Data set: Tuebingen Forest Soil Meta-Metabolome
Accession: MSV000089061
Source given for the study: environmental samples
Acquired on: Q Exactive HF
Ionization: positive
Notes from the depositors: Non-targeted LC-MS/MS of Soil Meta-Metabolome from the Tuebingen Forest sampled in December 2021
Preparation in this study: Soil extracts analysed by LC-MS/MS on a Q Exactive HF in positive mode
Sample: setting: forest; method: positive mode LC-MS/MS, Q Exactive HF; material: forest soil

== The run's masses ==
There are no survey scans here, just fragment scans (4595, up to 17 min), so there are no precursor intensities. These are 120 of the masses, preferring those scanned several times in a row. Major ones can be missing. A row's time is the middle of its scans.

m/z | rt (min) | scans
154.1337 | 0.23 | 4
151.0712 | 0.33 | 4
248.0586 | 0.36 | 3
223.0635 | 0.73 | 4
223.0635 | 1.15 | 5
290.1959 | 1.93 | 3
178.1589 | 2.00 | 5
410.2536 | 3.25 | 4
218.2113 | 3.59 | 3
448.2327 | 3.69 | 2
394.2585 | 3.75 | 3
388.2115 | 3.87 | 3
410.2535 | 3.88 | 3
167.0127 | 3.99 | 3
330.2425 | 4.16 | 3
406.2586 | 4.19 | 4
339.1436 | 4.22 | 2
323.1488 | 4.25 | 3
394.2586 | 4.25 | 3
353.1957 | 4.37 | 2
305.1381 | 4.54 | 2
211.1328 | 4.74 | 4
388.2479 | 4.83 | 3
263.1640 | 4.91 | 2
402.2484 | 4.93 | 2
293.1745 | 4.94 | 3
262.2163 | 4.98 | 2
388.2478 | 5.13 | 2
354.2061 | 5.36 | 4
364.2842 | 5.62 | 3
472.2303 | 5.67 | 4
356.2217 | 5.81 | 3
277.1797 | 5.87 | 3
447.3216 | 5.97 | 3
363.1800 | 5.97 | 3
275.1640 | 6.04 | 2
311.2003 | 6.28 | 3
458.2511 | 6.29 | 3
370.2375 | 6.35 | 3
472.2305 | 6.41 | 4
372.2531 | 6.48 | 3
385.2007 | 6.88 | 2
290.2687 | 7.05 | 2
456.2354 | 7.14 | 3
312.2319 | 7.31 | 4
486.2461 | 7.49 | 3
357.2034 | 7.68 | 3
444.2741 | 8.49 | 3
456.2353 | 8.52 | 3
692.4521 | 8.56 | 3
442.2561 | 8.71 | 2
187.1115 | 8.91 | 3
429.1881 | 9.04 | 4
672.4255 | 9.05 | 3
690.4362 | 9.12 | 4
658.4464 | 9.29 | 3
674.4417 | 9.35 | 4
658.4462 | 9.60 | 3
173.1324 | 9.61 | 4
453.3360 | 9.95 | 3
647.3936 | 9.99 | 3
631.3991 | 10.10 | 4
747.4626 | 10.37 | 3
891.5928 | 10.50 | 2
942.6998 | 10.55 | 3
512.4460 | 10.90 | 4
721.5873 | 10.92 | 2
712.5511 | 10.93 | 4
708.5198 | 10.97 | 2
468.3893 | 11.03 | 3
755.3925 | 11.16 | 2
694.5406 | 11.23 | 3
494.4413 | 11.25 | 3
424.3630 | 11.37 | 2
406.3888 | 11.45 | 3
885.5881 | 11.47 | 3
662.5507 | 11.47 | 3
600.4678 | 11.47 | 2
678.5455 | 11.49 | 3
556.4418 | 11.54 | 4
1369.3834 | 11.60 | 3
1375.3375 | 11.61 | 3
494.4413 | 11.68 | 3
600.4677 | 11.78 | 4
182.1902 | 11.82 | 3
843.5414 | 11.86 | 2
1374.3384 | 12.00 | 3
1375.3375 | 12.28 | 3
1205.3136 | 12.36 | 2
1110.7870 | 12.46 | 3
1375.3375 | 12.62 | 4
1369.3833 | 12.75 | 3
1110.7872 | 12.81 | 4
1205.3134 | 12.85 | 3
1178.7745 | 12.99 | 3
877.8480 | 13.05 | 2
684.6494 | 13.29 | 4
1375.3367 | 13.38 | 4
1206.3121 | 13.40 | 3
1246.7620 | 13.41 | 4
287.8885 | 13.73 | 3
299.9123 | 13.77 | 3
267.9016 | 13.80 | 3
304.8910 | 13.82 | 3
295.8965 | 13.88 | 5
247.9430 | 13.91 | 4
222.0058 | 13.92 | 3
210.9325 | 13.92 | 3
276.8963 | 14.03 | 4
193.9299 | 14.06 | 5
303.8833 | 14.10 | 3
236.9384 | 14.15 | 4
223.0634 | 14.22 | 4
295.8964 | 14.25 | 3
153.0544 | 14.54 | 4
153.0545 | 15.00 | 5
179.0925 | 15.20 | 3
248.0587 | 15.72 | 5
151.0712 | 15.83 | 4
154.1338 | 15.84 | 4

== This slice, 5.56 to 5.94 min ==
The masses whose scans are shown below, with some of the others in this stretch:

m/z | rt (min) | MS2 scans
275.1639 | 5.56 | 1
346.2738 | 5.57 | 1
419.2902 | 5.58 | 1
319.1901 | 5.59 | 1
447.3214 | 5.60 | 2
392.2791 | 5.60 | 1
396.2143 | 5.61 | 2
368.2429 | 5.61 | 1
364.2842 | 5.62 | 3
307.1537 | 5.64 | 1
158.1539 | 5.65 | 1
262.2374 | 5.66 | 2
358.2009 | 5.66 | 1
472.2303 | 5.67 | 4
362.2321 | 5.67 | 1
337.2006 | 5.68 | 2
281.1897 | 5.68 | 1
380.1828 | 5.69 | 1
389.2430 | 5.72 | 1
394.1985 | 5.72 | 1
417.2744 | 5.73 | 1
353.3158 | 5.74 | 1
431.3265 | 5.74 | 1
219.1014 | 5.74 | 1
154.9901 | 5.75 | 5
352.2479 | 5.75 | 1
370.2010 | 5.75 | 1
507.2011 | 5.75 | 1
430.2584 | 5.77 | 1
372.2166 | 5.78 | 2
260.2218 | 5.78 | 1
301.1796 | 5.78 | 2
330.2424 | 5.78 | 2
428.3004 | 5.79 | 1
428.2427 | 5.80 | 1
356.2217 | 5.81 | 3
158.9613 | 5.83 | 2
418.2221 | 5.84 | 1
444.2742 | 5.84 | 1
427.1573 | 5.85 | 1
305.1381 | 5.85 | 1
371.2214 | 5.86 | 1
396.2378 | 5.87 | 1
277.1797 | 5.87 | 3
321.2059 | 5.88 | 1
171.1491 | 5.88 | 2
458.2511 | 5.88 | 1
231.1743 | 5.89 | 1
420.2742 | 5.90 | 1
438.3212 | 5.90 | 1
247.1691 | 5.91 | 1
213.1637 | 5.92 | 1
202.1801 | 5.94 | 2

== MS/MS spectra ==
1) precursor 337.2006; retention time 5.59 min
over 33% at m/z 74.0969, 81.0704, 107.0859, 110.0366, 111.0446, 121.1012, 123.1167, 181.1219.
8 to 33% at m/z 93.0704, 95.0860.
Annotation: Likely formula C19H28O5 ([M+H]+, ion C19H29O5+). A better scan would help confirm this.
Assigned peaks:
- 81.0704: C6H9+
- 93.0704: C7H9+
- 95.0860: C7H11+
- 107.0859: C8H11+
- 110.0366: C6H6O2+•
- 111.0446: C6H7O2+
- 123.1167: C9H15+
- 181.1219: C11H17O2+

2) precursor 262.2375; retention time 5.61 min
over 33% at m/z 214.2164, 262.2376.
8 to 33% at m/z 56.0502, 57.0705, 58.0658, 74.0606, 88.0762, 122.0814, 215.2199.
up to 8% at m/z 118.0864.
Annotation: [M+H]+ of C14H31NO3; a weak lead is N,N-bis(2-hydroxyethyl)decan-1-amine oxide, CCCCCCCCCC[N+]([O-])(CCO)CCO or something close to it.
Assigned peaks:
- 56.0502: C3H6N+
- 57.0705: C4H9+
- 58.0658: C3H8N+
- 74.0606: C3H8NO+
- 88.0762: C4H10NO+
- 118.0864: C5H12NO2+
- 122.0814: C4H12NO3+
- 214.2164: C13H28NO+ loss of CH4O2
- 262.2376: C14H32NO3+ precursor

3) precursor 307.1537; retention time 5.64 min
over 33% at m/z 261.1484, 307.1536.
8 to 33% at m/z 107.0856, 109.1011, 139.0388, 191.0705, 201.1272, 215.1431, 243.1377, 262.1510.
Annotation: Likely formula C17H22O5 ([M+H]+, ion C17H23O5+).
Assigned peaks:
- 107.0856: C8H11+
- 109.1011: C8H13+
- 139.0388: C7H7O3+
- 191.0705: C11H11O3+
- 201.1272: C14H17O+
- 215.1431: C15H19O+ loss of C2H4O4
- 243.1377: C16H19O2+ loss of CH2O2 + H2O
- 261.1484: C16H21O3+ loss of CH2O2
- 307.1536: C17H23O5+ precursor

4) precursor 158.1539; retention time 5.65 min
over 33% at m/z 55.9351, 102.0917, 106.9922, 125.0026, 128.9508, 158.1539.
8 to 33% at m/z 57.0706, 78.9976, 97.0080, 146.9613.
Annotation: Best ion formula, uncertain: C9H20NO+. Much of the strong signal is not assigned to this ion.

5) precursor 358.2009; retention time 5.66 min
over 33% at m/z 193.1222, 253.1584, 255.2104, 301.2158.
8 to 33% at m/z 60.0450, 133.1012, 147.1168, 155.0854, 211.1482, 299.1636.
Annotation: The ion is C21H28NO4+.
Assigned peaks:
- 60.0450: C2H6NO+
- 155.0854: C12H11+
- 193.1222: C12H17O2+
- 211.1482: C16H19+
- 253.1584: C18H21O+
- 255.2104: C19H27+
- 299.1636: C19H23O3+ loss of C2H5NO

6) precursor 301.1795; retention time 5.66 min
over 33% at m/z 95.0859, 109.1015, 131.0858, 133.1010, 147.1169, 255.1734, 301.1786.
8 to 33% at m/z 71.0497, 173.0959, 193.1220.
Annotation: [M+H]+ of C19H24O3; a weak lead is Angustanoic acid G, CC(=O)c1ccc2c(c1)CCC1C(C)(C(=O)O)CCCC21C or something close to it.
Possible structures for C19H24O3 [M+H]+ (probability):
- 0.29 Angustanoic acid G, CC(=O)c1ccc2c(c1)CCC1C(C)(C(=O)O)CCCC21C
- 0.71 not listed
Assigned peaks:
- 71.0497: C4H7O+
- 95.0859: C7H11+
- 109.1015: C8H13+
- 173.0959: C12H13O+
- 193.1220: C12H17O2+
- 301.1786: C19H25O3+ precursor

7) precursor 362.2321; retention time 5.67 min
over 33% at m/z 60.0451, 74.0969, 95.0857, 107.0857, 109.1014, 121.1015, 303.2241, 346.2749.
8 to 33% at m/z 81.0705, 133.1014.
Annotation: Best ion formula, uncertain: C21H32NO4+.
Assigned peaks:
- 81.0705: C6H9+
- 95.0857: C7H11+
- 107.0857: C8H11+
- 109.1014: C8H13+

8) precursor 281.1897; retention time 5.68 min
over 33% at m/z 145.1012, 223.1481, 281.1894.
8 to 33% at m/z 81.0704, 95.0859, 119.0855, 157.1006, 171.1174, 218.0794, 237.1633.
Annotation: The ion is C20H25O+.
Assigned peaks:
- 81.0704: C6H9+
- 95.0859: C7H11+
- 119.0855: C9H11+
- 157.1006: C12H13+
- 223.1481: C17H19+ loss of C3H6O
- 237.1633: C18H21+ loss of C2H4O
- 281.1894: C20H25O+ precursor

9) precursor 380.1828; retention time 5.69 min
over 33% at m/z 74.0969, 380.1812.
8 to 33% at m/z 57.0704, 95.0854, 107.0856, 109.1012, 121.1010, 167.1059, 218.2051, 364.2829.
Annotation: Best ion formula, uncertain: C21H27NNaO4+. This ion alone may not settle the call.
Assigned peaks:
- 57.0704: C4H9+
- 74.0969: C4H12N+
- 95.0854: C7H11+
- 107.0856: C8H11+
- 109.1012: C8H13+
- 167.1059: C10H15O2+
- 380.1812: C21H27NNaO4+ precursor

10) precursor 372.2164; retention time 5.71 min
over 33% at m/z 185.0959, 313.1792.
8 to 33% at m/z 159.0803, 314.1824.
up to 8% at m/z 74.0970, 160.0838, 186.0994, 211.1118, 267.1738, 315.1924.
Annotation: The ion is C22H30NO4+.
Assigned peaks:
- 159.0803: C11H11O+
- 185.0959: C13H13O+
- 211.1118: C15H15O+
- 267.1738: C19H23O+
- 313.1792: C20H25O3+ loss of C2H5NO

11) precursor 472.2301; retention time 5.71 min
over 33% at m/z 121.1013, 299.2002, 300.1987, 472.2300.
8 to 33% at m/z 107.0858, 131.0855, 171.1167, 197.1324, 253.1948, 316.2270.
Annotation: By mass alone: 107.0858 C8H11+. No confident formula. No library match.

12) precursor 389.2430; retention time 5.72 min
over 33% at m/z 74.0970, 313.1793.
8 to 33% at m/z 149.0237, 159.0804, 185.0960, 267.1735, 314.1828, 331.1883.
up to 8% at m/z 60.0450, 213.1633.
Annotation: Best ion formula, uncertain: C22H33N2O4+. This ion alone may not settle the call.
Assigned peaks:
- 60.0450: C2H6NO+
- 74.0970: C4H12N+
- 149.0237: C8H5O3+
- 159.0804: C11H11O+
- 185.0960: C13H13O+
- 213.1633: C16H21+
- 313.1793: C20H25O3+ loss of C2H8N2O

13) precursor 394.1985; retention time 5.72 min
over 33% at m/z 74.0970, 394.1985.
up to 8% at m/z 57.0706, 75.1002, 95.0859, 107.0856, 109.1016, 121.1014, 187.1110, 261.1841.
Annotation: The ion is C22H29NNaO4+. This ion alone may not settle the call.
Assigned peaks:
- 57.0706: C4H9+
- 74.0970: C4H12N+
- 107.0856: C8H11+
- 394.1985: C22H29NNaO4+ precursor

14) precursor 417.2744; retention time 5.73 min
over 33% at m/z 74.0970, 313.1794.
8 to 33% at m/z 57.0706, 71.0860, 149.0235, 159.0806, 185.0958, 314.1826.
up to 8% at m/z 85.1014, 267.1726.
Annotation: Best ion formula, uncertain: C24H37N2O4+. This ion alone may not settle the call.
Assigned peaks:
- 57.0706: C4H9+
- 71.0860: C5H11+
- 74.0970: C4H12N+
- 85.1014: C6H13+
- 149.0235: C8H5O3+
- 159.0806: C11H11O+
- 185.0958: C13H13O+
- 313.1794: C20H25O3+

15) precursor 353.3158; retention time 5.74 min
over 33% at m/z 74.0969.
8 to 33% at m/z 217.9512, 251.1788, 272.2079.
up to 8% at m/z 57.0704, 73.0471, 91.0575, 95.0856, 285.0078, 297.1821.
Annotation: Best ion formula, uncertain: C21H41N2O2+.
Assigned peaks:
- 57.0704: C4H9+
- 74.0969: C4H12N+
- 95.0856: C7H11+

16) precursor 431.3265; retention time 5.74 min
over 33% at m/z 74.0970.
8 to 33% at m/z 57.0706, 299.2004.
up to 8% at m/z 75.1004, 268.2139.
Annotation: Best ion formula, uncertain: C26H43N2O3+. This ion alone may not settle the call.
Assigned peaks:
- 57.0706: C4H9+
- 74.0970: C4H12N+
- 299.2004: C20H27O2+

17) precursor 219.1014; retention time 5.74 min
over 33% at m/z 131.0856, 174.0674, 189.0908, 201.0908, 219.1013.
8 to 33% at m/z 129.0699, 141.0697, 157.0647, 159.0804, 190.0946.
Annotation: The ion is C13H15O3+.
Assigned peaks:
- 129.0699: C10H9+ loss of C3H6O3
- 141.0697: C11H9+ loss of C2H6O3
- 157.0647: C11H9O+ loss of C2H6O2
- 159.0804: C11H11O+ loss of C2H4O2
- 174.0674: C11H10O2+•
- 189.0908: C12H13O2+ loss of CH2O
- 201.0908: C13H13O2+ loss of H2O
- 219.1013: C13H15O3+ precursor

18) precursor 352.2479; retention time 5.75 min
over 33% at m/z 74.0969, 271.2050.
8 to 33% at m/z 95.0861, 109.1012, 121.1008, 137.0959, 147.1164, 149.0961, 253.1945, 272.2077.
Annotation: The ion is C20H34NO4+.
Assigned peaks:
- 95.0861: C7H11+
- 109.1012: C8H13+
- 137.0959: C9H13O+
- 149.0961: C10H13O+
- 253.1945: C19H25+
- 271.2050: C19H27O+

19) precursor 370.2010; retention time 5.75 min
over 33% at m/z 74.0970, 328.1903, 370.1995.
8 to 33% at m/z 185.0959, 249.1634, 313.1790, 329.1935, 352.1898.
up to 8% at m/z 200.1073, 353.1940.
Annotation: The ion is C22H28NO4+.
Assigned peaks:
- 74.0970: C4H12N+
- 185.0959: C13H13O+
- 200.1073: C13H14NO+
- 249.1634: C19H21+
- 313.1790: C20H25O3+ loss of C2H3NO
- 328.1903: C20H26NO3+ loss of C2H2O
- 370.1995: C22H28NO4+ precursor

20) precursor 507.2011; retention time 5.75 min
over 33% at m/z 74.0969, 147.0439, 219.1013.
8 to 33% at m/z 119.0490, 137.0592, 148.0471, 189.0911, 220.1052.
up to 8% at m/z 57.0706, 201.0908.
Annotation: Likely formula C29H30O8 ([M+H]+, ion C29H31O8+).
Assigned peaks:
- 57.0706: C4H9+
- 119.0490: C8H7O+
- 137.0592: C8H9O2+
- 147.0439: C9H7O2+
- 189.0911: C12H13O2+
- 201.0908: C13H13O2+
- 219.1013: C13H15O3+

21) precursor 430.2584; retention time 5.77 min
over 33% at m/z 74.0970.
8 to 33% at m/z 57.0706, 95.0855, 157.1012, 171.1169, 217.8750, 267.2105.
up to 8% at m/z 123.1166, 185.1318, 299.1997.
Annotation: By mass alone: 157.1012 C12H13+, 123.1166 C9H15+, 95.0855 C7H11+. No confident formula. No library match.

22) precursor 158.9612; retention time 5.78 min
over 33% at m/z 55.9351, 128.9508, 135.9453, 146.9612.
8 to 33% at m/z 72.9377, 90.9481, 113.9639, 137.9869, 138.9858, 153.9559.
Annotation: Reads as inorganic or metal-containing ion.

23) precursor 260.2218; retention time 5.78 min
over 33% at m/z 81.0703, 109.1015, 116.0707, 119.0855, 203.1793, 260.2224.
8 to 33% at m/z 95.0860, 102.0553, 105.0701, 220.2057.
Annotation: Best ion formula, uncertain: C14H30NO3+.
Assigned peaks:
- 81.0703: C6H9+
- 95.0860: C7H11+
- 102.0553: C4H8NO2+
- 105.0701: C8H9+
- 109.1015: C8H13+
- 116.0707: C5H10NO2+
- 119.0855: C9H11+
- 260.2224: C14H30NO3+ precursor

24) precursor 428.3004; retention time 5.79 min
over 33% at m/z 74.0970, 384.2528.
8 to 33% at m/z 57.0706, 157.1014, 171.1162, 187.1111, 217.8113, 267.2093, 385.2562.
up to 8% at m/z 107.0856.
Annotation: Best ion formula, uncertain: C23H42NO6+.

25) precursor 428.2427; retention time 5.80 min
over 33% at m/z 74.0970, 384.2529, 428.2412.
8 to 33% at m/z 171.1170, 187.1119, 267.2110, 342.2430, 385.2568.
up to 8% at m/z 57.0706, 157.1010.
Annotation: Neutral losses: CO2 to 384.2529. By mass alone: 157.1010 C12H13+. No confident formula. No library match.

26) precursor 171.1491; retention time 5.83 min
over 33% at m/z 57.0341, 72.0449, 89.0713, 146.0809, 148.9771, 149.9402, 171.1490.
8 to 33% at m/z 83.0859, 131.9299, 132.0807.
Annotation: Likely formula C9H18N2O ([M+H]+, ion C9H19N2O+).

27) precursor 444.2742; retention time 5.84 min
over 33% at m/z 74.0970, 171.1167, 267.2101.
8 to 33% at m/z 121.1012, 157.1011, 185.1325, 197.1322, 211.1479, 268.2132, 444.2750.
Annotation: Best ion formula, uncertain: C26H38NO5+.
Assigned peaks:
- 74.0970: C4H12N+
- 157.1011: C12H13+
- 185.1325: C14H17+
- 197.1322: C15H17+
- 211.1479: C16H19+
- 267.2101: C20H27+
- 444.2750: C26H38NO5+ precursor

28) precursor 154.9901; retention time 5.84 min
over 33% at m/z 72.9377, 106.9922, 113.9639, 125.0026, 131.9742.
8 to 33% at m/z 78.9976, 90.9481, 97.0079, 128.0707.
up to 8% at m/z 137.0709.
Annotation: Reads as iron adduct ion (FeC4H7N2O+).

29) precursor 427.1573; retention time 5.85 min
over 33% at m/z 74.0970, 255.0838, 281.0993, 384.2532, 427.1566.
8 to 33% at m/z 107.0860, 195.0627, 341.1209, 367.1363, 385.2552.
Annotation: Neutral losses: C2H4O2 to 367.1363, C6H10O4 to 281.0993. By mass alone: 107.0860 C8H11+. No confident formula. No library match.

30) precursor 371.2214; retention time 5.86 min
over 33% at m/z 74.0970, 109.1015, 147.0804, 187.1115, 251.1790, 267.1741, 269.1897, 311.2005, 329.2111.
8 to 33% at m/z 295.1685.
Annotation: Likely formula C23H30O4 ([M+H]+, ion C23H31O4+).
Assigned peaks:
- 109.1015: C8H13+
- 147.0804: C10H11O+
- 187.1115: C13H15O+
- 251.1790: C19H23+
- 267.1741: C19H23O+
- 269.1897: C19H25O+
- 295.1685: C20H23O2+ loss of C3H8O2
- 311.2005: C21H27O2+ loss of C2H4O2
- 329.2111: C21H29O3+ loss of C2H2O

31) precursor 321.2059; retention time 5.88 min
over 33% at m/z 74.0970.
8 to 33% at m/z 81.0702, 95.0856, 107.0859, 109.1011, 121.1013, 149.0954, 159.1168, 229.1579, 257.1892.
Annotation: Likely formula C19H28O4 ([M+H]+, ion C19H29O4+).
Possible structures for C19H28O4 [M+H]+ (probability):
- 0.09 CC1(C(=O)O)CCCC2(C)C3CCC4(O)CC3(CCC12)CC4=O
- 0.03 3-HYDROXY-4-(SUCCIN-2-YL)-CARYOLANE delta-LACTONE, CC12CCC3C(CC3(C)C)C3(C1)OC(=O)CC(C(=O)O)C3CC2
- 0.03 CC1(C(=O)O)CCCC2(C)C3CCC4CC3(CCC12)CC(=O)O4
- 0.85 not listed
Assigned peaks:
- 81.0702: C6H9+
- 95.0856: C7H11+
- 107.0859: C8H11+
- 109.1011: C8H13+
- 149.0954: C10H13O+
- 229.1579: C16H21O+ loss of C3H8O3
- 257.1892: C18H25O+ loss of CH2O2 + H2O

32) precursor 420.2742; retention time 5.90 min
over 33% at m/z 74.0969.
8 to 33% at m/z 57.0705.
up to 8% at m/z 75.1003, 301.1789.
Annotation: Best ion formula, uncertain: C24H38NO5+. This ion alone may not settle the call.
Assigned peaks:
- 57.0705: C4H9+

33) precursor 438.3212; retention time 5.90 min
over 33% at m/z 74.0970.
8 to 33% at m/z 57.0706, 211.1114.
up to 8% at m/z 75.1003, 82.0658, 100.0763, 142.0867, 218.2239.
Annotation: Best ion formula, uncertain: C25H44NO5+. This ion alone may not settle the call.
Assigned peaks:
- 57.0706: C4H9+
- 74.0970: C4H12N+
- 82.0658: C5H8N+
- 100.0763: C5H10NO+
- 211.1114: C15H15O+

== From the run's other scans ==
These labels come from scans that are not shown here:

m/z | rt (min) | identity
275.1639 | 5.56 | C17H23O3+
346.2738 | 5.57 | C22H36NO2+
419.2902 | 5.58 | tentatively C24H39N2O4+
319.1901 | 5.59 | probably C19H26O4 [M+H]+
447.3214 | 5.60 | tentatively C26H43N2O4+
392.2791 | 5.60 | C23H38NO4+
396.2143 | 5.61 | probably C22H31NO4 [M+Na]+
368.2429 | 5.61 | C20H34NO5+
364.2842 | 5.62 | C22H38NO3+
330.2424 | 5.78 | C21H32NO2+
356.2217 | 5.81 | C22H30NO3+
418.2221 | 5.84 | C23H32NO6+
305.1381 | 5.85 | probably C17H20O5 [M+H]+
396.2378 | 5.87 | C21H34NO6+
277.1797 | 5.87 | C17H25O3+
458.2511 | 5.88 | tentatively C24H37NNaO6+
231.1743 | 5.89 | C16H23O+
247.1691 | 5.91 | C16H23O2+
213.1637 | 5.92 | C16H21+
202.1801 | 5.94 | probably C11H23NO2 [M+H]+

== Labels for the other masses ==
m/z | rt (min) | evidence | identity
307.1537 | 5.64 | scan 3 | probably C17H22O5 [M+H]+
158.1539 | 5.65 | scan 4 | tentatively C9H20NO+ (the spectrum may be mixed)
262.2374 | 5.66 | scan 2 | tentatively N,N-bis(2-hydroxyethyl)decan-1-amine oxide or an isomer, C14H31NO3 [M+H]+, usually a lab contaminant
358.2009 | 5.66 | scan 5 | C21H28NO4+
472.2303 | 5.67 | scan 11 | not assigned
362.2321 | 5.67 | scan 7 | tentatively C21H32NO4+
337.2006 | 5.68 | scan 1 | probably C19H28O5 [M+H]+
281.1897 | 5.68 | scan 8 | C20H25O+
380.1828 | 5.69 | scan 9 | tentatively C21H27NNaO4+
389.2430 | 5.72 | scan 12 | tentatively C22H33N2O4+
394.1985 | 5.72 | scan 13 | probably C22H29NNaO4+
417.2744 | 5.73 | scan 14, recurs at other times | tentatively C24H37N2O4+ (perhaps background, or a peak's tail)
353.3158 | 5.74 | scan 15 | tentatively C21H41N2O2+
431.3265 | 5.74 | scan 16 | tentatively C26H43N2O3+
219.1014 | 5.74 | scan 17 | C13H15O3+
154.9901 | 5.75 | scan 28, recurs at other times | probably an iron adduct ion (perhaps background, or a peak's tail)
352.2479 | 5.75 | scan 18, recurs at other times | C20H34NO4+ (perhaps background, or a peak's tail)
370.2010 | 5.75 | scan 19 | C22H28NO4+
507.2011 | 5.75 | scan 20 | probably C29H30O8 [M+H]+
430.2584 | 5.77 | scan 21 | not assigned
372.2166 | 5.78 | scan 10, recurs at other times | C22H30NO4+ (perhaps background, or a peak's tail)
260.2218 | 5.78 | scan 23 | tentatively C14H30NO3+
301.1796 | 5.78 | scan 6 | tentatively Angustanoic acid G or an isomer, C19H24O3 [M+H]+
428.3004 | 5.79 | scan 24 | tentatively C23H42NO6+
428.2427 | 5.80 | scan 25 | not assigned
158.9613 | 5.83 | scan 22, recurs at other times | probably an inorganic or metal-containing ion (perhaps background, or a peak's tail)
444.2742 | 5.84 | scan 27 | tentatively C26H38NO5+
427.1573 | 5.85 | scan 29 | not assigned
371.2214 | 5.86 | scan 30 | probably C23H30O4 [M+H]+
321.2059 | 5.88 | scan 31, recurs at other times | probably C19H28O4 [M+H]+ (perhaps background, or a peak's tail)
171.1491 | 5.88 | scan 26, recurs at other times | probably C9H18N2O [M+H]+ (perhaps background, or a peak's tail)
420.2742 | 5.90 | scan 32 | tentatively C24H38NO5+
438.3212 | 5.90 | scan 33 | tentatively C25H44NO5+